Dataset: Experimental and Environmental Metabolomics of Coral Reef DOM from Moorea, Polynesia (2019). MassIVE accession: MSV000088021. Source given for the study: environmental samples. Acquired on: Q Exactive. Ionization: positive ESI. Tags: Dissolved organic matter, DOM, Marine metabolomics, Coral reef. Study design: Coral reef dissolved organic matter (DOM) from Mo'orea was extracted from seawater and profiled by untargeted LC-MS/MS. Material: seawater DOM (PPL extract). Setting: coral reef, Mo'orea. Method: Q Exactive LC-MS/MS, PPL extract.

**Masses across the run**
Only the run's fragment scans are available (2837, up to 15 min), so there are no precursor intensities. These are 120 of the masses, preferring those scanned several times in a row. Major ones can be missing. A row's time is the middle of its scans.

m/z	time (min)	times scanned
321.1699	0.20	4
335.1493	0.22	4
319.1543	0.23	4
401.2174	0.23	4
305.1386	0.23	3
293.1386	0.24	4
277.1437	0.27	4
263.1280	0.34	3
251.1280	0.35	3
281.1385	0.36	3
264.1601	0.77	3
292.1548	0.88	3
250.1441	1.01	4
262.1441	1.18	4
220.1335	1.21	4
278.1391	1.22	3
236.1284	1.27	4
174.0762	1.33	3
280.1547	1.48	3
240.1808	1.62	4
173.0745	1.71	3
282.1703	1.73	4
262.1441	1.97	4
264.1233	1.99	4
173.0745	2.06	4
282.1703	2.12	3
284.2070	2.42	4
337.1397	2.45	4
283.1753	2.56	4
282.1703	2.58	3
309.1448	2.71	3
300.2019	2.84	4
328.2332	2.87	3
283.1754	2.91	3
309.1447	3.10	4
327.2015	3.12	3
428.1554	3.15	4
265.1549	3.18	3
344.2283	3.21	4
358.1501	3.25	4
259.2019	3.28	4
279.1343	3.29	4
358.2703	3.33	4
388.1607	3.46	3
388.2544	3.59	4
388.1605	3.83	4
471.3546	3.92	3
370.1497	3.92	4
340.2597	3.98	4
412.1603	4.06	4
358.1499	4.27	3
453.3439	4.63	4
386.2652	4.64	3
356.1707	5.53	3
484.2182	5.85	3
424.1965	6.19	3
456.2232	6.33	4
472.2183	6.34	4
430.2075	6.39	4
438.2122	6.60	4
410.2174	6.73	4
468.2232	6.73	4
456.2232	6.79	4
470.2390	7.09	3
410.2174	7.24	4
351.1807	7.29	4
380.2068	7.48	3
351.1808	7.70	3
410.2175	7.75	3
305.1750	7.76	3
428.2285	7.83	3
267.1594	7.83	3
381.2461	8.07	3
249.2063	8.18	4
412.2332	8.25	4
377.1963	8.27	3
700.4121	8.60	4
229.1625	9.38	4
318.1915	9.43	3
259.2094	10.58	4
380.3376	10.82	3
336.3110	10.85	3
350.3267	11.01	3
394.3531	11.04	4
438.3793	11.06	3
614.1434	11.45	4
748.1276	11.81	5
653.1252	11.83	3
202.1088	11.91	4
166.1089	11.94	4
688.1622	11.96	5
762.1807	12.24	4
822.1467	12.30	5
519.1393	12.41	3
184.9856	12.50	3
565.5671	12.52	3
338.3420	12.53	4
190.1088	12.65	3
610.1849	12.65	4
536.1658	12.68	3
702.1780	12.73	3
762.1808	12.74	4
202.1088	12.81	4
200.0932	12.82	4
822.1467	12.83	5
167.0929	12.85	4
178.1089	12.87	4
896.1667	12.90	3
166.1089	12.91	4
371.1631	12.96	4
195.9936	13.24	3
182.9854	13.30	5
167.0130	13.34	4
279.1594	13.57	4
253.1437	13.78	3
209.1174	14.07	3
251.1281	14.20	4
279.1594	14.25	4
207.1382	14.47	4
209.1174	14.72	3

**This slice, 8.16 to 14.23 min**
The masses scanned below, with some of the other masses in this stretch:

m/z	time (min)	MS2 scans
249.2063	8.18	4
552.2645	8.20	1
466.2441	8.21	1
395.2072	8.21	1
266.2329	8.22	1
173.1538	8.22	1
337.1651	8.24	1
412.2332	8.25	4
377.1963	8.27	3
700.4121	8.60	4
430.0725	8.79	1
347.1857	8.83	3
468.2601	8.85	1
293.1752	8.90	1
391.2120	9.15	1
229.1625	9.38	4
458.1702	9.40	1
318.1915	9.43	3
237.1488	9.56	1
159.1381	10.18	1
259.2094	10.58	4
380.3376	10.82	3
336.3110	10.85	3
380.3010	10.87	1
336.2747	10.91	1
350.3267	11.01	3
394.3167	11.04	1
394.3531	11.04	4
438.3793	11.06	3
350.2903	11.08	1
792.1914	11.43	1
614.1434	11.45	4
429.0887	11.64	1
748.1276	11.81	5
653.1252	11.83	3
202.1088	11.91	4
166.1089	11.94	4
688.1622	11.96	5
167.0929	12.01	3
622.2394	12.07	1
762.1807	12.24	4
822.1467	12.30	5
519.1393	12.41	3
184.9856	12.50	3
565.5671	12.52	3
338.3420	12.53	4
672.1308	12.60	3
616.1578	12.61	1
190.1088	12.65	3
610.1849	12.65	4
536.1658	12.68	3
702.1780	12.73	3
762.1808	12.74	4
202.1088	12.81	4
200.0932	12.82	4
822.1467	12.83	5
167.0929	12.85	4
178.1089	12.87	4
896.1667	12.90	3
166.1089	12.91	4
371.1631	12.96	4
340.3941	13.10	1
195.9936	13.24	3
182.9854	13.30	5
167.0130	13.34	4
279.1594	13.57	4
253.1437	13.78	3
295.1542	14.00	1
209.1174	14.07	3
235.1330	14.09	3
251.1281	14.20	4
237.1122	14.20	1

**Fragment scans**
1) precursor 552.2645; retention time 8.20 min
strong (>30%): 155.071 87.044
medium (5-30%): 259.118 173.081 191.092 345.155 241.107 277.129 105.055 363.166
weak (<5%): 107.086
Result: Likely CC(O)CC(=O)OC(C)CC(=O)OC(C)CC(=O)OC(C)CC(=O)OC(C)CC(=O)OC(C)CC(=O)O (C24H38O13, [M+NH4]+). (p = 0.75).
Peaks: 87.044 = C4H7O2+; 105.055 = C4H9O3+; 155.071 = C8H11O3+; 173.081 = C8H13O4+; 191.092 = C8H15O5+; 241.107 = C12H17O5+; 259.118 = C12H19O6+; 277.129 = C12H21O7+; 345.155 = C16H25O8+; 363.166 = C16H27O9+
Chance of each structure for C24H38O13 [M+NH4]+: CC(O)CC(=O)OC(C)CC(=O)OC(C)CC(=O)OC(C)CC(=O)OC(C)CC(=O)OC(C)CC(=O)O 0.75; other 0.25

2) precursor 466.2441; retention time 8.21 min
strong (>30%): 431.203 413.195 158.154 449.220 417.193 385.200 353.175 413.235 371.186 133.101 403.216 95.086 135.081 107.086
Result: Composition C24H36NO8+; not identified further. (p = 0.99).
Peaks: 95.086 = C7H11+; 107.086 = C8H11+; 133.101 = C10H13+; 135.081 = C9H11O+; 158.154 = C9H20NO+; 353.175 = C22H25O4+; 371.186 = C22H27O5+; 385.200 = C23H29O5+; 413.195 = C24H29O6+ (2 H2O + NH3 lost); 417.193 = C23H29O7+

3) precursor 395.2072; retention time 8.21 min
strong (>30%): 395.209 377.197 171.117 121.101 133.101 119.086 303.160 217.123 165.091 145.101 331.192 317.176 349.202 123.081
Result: Composition C21H31O7+; not identified further. (p = 0.99).
Peaks: 119.086 = C9H11+; 121.101 = C9H13+; 123.081 = C8H11O+; 133.101 = C10H13+; 145.101 = C11H13+; 165.091 = C10H13O2+; 171.117 = C13H15+; 217.123 = C14H17O2+; 303.160 = C18H23O4+ (C3H8O3 lost); 317.176 = C19H25O4+ (C2H6O3 lost); 331.192 = C20H27O4+ (CH2O2 + H2O lost); 349.202 = C20H29O5+ (CH2O2 lost); 377.197 = C21H29O6+ (H2O lost); 395.209 = C21H31O7+ (precursor)

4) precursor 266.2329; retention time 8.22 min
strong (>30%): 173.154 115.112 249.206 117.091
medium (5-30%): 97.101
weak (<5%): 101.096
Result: Likely Tri(propylene glycol) butyl ether, CCCCOCC(C)OCC(C)OCC(C)O (C13H28O4, [M+NH4]+). (p = 0.71).
Peaks: 97.101 = C7H13+; 115.112 = C7H15O+ from *C(C)COCCCC; 117.091 = C6H13O2+ from *CC(C)OCC(C)O; 173.154 = C10H21O2+ from *C(C)COC(C)COCCCC; 249.206 = C13H29O4+ (NH3 lost)
Chance of each structure for C13H28O4 [M+NH4]+: Tri(propylene glycol) butyl ether, CCCCOCC(C)OCC(C)OCC(C)O 0.71; 3-[3-(3-butoxypropoxy)propoxy]propan-1-ol, CCCCOCCCOCCCOCCCO 0.08; other 0.21

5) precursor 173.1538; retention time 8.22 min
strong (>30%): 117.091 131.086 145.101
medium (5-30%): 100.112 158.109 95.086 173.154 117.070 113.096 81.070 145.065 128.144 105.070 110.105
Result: Likely formula C10H20O2 ([M+H]+, ion C10H21O2+).

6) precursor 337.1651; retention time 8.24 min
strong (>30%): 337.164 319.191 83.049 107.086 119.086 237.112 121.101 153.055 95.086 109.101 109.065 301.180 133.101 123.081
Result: Likely formula C18H24O6 ([M+H]+, ion C18H25O6+). (p = 0.83).
Peaks: 83.049 = C5H7O+; 95.086 = C7H11+; 107.086 = C8H11+; 109.065 = C7H9O+; 109.101 = C8H13+; 119.086 = C9H11+; 121.101 = C9H13+; 123.081 = C8H11O+; 133.101 = C10H13+; 153.055 = C8H9O3+; 237.112 = C13H17O4+; 337.164 = C18H25O6+ (precursor)

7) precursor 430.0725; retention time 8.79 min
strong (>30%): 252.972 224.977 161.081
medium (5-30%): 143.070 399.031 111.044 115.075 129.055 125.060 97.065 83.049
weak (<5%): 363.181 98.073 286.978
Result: Neutral losses: CH5N to 399.031. Low-mass fragments fit 161.081 C7H13O4+, 143.070 C7H11O3+, 129.055 C6H9O3+, 125.060 C7H9O2+, 115.075 C6H11O2+, 111.044 C6H7O2+, 97.065 C6H9O+, 83.049 C5H7O+. Ranked ion formulas (unconfirmed): C18H21ClNO7S+, score 0.40; C11H22NNaO13P+, score 0.12.

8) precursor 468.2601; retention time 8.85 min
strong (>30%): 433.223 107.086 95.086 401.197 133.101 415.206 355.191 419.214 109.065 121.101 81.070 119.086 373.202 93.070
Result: Likely formula C24H34O8 ([M+NH4]+, ion C24H38NO8+). (p = 0.99).
Peaks: 81.070 = C6H9+; 93.070 = C7H9+; 95.086 = C7H11+; 107.086 = C8H11+; 109.065 = C7H9O+; 119.086 = C9H11+; 121.101 = C9H13+; 133.101 = C10H13+; 355.191 = C22H27O4+; 373.202 = C22H29O5+; 401.197 = C23H29O6+; 433.223 = C24H33O7+ (H2O + NH3 lost)

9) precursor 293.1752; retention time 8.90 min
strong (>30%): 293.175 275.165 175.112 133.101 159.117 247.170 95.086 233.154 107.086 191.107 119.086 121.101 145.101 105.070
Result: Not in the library, but it fragments like parthenolide (C=C1C(=O)OC2C1CCC(C)=CCCC1(C)OC21) offset by +44.0262 = +C2H4O. 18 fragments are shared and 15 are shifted. That gives C17H24O4 ([M+H]+). The link is tentative.
Peaks: 95.086 = C7H11+; 105.070 = C8H9+; 107.086 = C8H11+; 119.086 = C9H11+; 121.101 = C9H13+; 133.101 = C10H13+; 145.101 = C11H13+; 159.117 = C12H15+; 175.112 = C12H15O+; 191.107 = C12H15O2+; 233.154 = C15H21O2+ (C2H4O2 lost); 247.170 = C16H23O2+ (CH2O2 lost); 275.165 = C17H23O3+ (H2O lost); 293.175 = C17H25O4+ (precursor)

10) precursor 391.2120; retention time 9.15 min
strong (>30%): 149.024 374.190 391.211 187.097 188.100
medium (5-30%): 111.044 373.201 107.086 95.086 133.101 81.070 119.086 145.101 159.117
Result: Likely formula C22H30O6 ([M+H]+, ion C22H31O6+). (p = 0.75).
Peaks: 81.070 = C6H9+; 95.086 = C7H11+; 107.086 = C8H11+; 111.044 = C6H7O2+; 119.086 = C9H11+; 133.101 = C10H13+; 145.101 = C11H13+; 149.024 = C8H5O3+; 159.117 = C12H15+; 187.097 = C9H15O4+; 373.201 = C22H29O5+ (H2O lost); 391.211 = C22H31O6+ (precursor)

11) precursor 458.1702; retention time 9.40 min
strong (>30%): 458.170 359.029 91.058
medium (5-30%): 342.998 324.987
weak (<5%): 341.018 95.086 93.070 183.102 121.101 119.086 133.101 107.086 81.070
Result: Reads as siloxane background ion. A better scan would help confirm this. (p = 0.93)

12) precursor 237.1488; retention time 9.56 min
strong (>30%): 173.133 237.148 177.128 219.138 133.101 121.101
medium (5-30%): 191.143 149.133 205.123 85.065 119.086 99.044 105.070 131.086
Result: Level 3: related to the [M+H]+ ion of Damsin, C=C1C(=O)OC2C1CCC(C)C1CCC(=O)C12C, with -C (-12.0000 Da). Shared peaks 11, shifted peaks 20. That gives C14H20O3 ([M+H]+). The link is tentative.
Peaks: 85.065 = C5H9O+; 105.070 = C8H9+; 119.086 = C9H11+; 121.101 = C9H13+; 131.086 = C10H11+; 133.101 = C10H13+; 149.133 = C11H17+ (C3H4O3 lost); 173.133 = C13H17+ (CH2O2 + H2O lost); 177.128 = C12H17O+ (C2H4O2 lost); 191.143 = C13H19O+ (CH2O2 lost); 219.138 = C14H19O2+ (H2O lost); 237.148 = C14H21O3+ (precursor)

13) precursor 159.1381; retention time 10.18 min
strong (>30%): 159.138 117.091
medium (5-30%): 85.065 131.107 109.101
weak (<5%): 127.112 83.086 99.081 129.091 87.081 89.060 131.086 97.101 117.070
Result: Composition C9H19O2+; not identified further. (p = 1.00).
Peaks: 83.086 = C6H11+ (C3H8O2 lost); 85.065 = C5H9O+ (C4H10O lost); 87.081 = C5H11O+ (C4H8O lost); 97.101 = C7H13+ (C2H6O2 lost); 99.081 = C6H11O+ (C3H8O lost); 109.101 = C8H13+; 117.091 = C6H13O2+ (C3H6 lost); 127.112 = C8H15O+ (CH4O lost); 129.091 = C7H13O2+ (C2H6 lost); 131.107 = C7H15O2+ (C2H4 lost); 159.138 = C9H19O2+ (precursor)

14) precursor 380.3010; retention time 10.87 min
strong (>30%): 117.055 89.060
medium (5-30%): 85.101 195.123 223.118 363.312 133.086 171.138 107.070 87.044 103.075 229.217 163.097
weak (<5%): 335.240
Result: Likely formula C19H38O6 ([M+NH4]+, ion C19H42NO6+). (p = 0.98).
Peaks: 85.101 = C6H13+; 87.044 = C4H7O2+; 89.060 = C4H9O2+; 103.075 = C5H11O2+; 107.070 = C4H11O3+; 117.055 = C5H9O3+; 133.086 = C6H13O3+; 163.097 = C7H15O4+; 171.138 = C10H19O2+; 195.123 = C8H19O5+; 223.118 = C9H19O6+; 229.217 = C14H29O2+
Chance of each structure for C19H38O6 [M+NH4]+: methyl 2-[2-[2-(2-decoxyethoxy)ethoxy]ethoxy]acetate, CCCCCCCCCCOCCOCCOCCOCC(=O)OC 0.46; other 0.54

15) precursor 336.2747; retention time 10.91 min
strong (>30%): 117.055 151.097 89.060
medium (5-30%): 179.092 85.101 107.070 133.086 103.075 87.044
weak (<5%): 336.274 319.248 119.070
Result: Likely formula C17H34O5 ([M+NH4]+, ion C17H38NO5+). (p = 0.98).
Peaks: 85.101 = C6H13+; 87.044 = C4H7O2+; 103.075 = C5H11O2+; 107.070 = C4H11O3+; 117.055 = C5H9O3+; 151.097 = C6H15O4+; 179.092 = C7H15O5+; 336.274 = C17H38NO5+ (precursor)
Chance of each structure for C17H34O5 [M+NH4]+: methyl 2-[2-(2-decoxyethoxy)ethoxy]acetate, CCCCCCCCCCOCCOCCOCC(=O)OC 0.22; other 0.78

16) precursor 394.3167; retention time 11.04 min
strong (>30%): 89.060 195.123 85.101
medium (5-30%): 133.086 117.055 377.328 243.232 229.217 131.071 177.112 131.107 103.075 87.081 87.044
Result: Likely formula C20H40O6 ([M+NH4]+, ion C20H44NO6+). (p = 0.98). Likely class: Carboxylic acids and derivatives.
Peaks: 85.101 = C6H13+; 87.044 = C4H7O2+; 87.081 = C5H11O+; 89.060 = C4H9O2+; 103.075 = C5H11O2+; 117.055 = C5H9O3+; 131.071 = C6H11O3+; 131.107 = C7H15O2+; 133.086 = C6H13O3+; 177.112 = C8H17O4+; 195.123 = C8H19O5+; 229.217 = C14H29O2+; 243.232 = C15H31O2+

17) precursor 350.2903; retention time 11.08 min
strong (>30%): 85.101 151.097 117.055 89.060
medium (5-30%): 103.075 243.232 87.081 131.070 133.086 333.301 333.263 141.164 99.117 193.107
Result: Likely formula C18H36O5 ([M+NH4]+, ion C18H40NO5+). (p = 0.96).
Peaks: 85.101 = C6H13+; 87.081 = C5H11O+; 99.117 = C7H15+; 103.075 = C5H11O2+; 117.055 = C5H9O3+; 131.070 = C6H11O3+; 141.164 = C10H21+; 151.097 = C6H15O4+; 193.107 = C8H17O5+; 243.232 = C15H31O2+; 333.263 = C18H37O5+ (NH3 lost)

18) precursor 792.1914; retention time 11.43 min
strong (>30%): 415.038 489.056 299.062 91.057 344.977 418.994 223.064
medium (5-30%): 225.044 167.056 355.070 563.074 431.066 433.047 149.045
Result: Reads as siloxane background ion. (p = 0.95)

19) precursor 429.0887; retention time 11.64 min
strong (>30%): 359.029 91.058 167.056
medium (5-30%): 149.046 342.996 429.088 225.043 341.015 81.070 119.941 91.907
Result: Reads as siloxane background ion. (p = 0.95)

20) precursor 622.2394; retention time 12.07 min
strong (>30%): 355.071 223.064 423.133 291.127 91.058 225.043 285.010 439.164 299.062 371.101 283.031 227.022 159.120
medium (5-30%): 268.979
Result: The ion is best explained as C31H36F4N3O4S+.
Peaks: 91.058 = C4H11S+; 159.120 = C9H19S+

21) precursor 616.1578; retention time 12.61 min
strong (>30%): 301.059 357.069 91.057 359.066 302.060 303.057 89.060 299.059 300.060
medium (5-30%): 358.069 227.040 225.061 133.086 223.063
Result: Low-mass fragments fit 133.086 C6H13O3+, 89.060 C4H9O2+.

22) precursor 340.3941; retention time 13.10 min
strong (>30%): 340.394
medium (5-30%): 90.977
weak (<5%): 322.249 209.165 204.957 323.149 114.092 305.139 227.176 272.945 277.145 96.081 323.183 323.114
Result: Low-mass fragments fit 114.092 C6H12NO+, 96.081 C6H10N+.

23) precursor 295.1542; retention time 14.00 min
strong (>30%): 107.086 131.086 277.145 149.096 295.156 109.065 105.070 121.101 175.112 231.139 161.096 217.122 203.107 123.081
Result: Neutral losses: CH2O2 + H2O to 231.139, C6H10O4 to 149.096. Low-mass fragments fit 149.096 C10H13O+, 131.086 C10H11+, 123.081 C8H11O+, 121.101 C9H13+, 109.065 C7H9O+, 107.086 C8H11+, 105.070 C8H9+.

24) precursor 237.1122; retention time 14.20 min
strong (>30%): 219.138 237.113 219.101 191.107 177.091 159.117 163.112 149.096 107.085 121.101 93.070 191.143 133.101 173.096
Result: Likely formula C13H16O4 ([M+H]+, ion C13H17O4+). (p = 0.83).
Peaks: 93.070 = C7H9+; 107.085 = C8H11+; 121.101 = C9H13+; 133.101 = C10H13+; 149.096 = C10H13O+ (C3H4O3 lost); 159.117 = C12H15+ (CH2O4 lost); 163.112 = C11H15O+ (C2H2O3 lost); 173.096 = C12H13O+ (CH2O2 + H2O lost); 177.091 = C11H13O2+ (C2H4O2 lost); 191.107 = C12H15O2+ (CH2O2 lost); 237.113 = C13H17O4+ (precursor)
Chance of each structure for C13H16O4 [M+H]+: CC12CCC(=O)C(CCC(=O)O)=C1CCC2=O 0.06; CC(C(=O)O)C1=C2CCC(=O)C2(C)CCC1=O 0.06; CC1(C)CC(=O)C2=C(C1)OC1OC(=O)CC21C 0.05; other 0.83

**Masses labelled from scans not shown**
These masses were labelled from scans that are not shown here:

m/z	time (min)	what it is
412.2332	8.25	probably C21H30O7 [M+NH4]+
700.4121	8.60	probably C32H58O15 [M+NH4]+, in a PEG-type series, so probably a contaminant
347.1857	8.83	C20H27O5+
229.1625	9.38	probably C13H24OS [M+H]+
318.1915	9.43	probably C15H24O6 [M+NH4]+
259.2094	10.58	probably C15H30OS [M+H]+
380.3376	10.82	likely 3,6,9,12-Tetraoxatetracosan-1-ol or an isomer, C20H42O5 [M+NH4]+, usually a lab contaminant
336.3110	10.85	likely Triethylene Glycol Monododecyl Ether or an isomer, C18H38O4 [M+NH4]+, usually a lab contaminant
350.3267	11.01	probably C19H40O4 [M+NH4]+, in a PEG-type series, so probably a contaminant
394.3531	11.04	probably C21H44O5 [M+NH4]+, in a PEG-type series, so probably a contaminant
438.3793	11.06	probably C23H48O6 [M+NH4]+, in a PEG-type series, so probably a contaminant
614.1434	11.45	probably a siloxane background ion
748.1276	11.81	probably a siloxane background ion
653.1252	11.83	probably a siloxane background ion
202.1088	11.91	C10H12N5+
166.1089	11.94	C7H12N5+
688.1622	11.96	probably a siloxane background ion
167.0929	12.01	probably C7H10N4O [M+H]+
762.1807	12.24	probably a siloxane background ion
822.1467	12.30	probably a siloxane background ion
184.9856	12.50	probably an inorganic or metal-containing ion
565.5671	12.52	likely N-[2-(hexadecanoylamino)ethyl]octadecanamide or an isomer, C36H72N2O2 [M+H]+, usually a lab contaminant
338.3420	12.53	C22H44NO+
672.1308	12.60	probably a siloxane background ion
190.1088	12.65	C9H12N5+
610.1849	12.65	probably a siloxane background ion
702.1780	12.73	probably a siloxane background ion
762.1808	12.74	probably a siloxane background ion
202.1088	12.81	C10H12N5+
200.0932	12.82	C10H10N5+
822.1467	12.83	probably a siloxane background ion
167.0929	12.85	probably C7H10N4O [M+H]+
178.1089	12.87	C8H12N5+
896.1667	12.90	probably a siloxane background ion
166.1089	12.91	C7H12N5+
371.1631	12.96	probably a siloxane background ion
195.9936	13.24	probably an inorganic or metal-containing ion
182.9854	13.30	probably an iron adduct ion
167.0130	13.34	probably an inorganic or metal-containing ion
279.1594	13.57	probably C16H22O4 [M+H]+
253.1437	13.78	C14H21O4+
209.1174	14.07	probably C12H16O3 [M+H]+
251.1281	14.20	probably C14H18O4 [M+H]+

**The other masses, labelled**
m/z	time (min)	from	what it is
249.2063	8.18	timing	probably [M+H]+ of the molecule that gives 266.2329 (likely Tri(propylene glycol) butyl ether), usually a lab contaminant
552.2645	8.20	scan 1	likely CC(O)CC(=O)OC(C)CC(=O)OC(C)CC(=O)OC(C)CC(=O)OC(C)CC(=O)OC(C)CC(=O)O, C24H38O13 [M+NH4]+, usually a lab contaminant
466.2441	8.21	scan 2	C24H36NO8+
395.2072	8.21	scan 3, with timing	probably [M+H]+ of the molecule that gives 412.2332 (C21H30O7)
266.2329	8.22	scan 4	likely Tri(propylene glycol) butyl ether, C13H28O4 [M+NH4]+, usually a lab contaminant
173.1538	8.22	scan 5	probably C10H20O2 [M+H]+
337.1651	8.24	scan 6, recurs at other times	probably C18H24O6 [M+H]+ (perhaps background, or a peak's tail)
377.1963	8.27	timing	probably [M+H-H2O]+ of the molecule that gives 412.2332 (C21H30O7)
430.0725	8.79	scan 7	no label
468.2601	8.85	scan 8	probably C24H34O8 [M+NH4]+
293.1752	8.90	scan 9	probably C17H24O4 [M+H]+
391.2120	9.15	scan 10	probably C22H30O6 [M+H]+
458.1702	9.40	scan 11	probably a siloxane background ion
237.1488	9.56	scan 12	probably C14H20O3 [M+H]+
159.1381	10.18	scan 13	C9H19O2+
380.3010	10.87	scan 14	probably C19H38O6 [M+NH4]+
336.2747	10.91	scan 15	probably C17H34O5 [M+NH4]+
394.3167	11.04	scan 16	probably C20H40O6 [M+NH4]+
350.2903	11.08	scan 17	probably C18H36O5 [M+NH4]+
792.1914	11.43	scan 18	probably a siloxane background ion
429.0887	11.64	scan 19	probably a siloxane background ion
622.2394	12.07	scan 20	C31H36F4N3O4S+
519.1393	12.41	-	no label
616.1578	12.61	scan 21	no label
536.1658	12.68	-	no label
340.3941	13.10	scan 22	no label
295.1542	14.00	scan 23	no label
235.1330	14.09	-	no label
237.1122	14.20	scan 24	probably C13H16O4 [M+H]+

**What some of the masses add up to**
- At 8.22 min, 2 masses probably come from one molecule, likely Tri(propylene glycol) butyl ether (C13H28O4), usually a lab contaminant: 266.2329 [M+NH4]+ and 249.2063 [M+H]+.
- At 8.25 min, 3 masses probably come from one molecule, C21H30O7: 412.2332 [M+NH4]+, 395.2072 [M+H]+ and 377.1963 [M+H-H2O]+.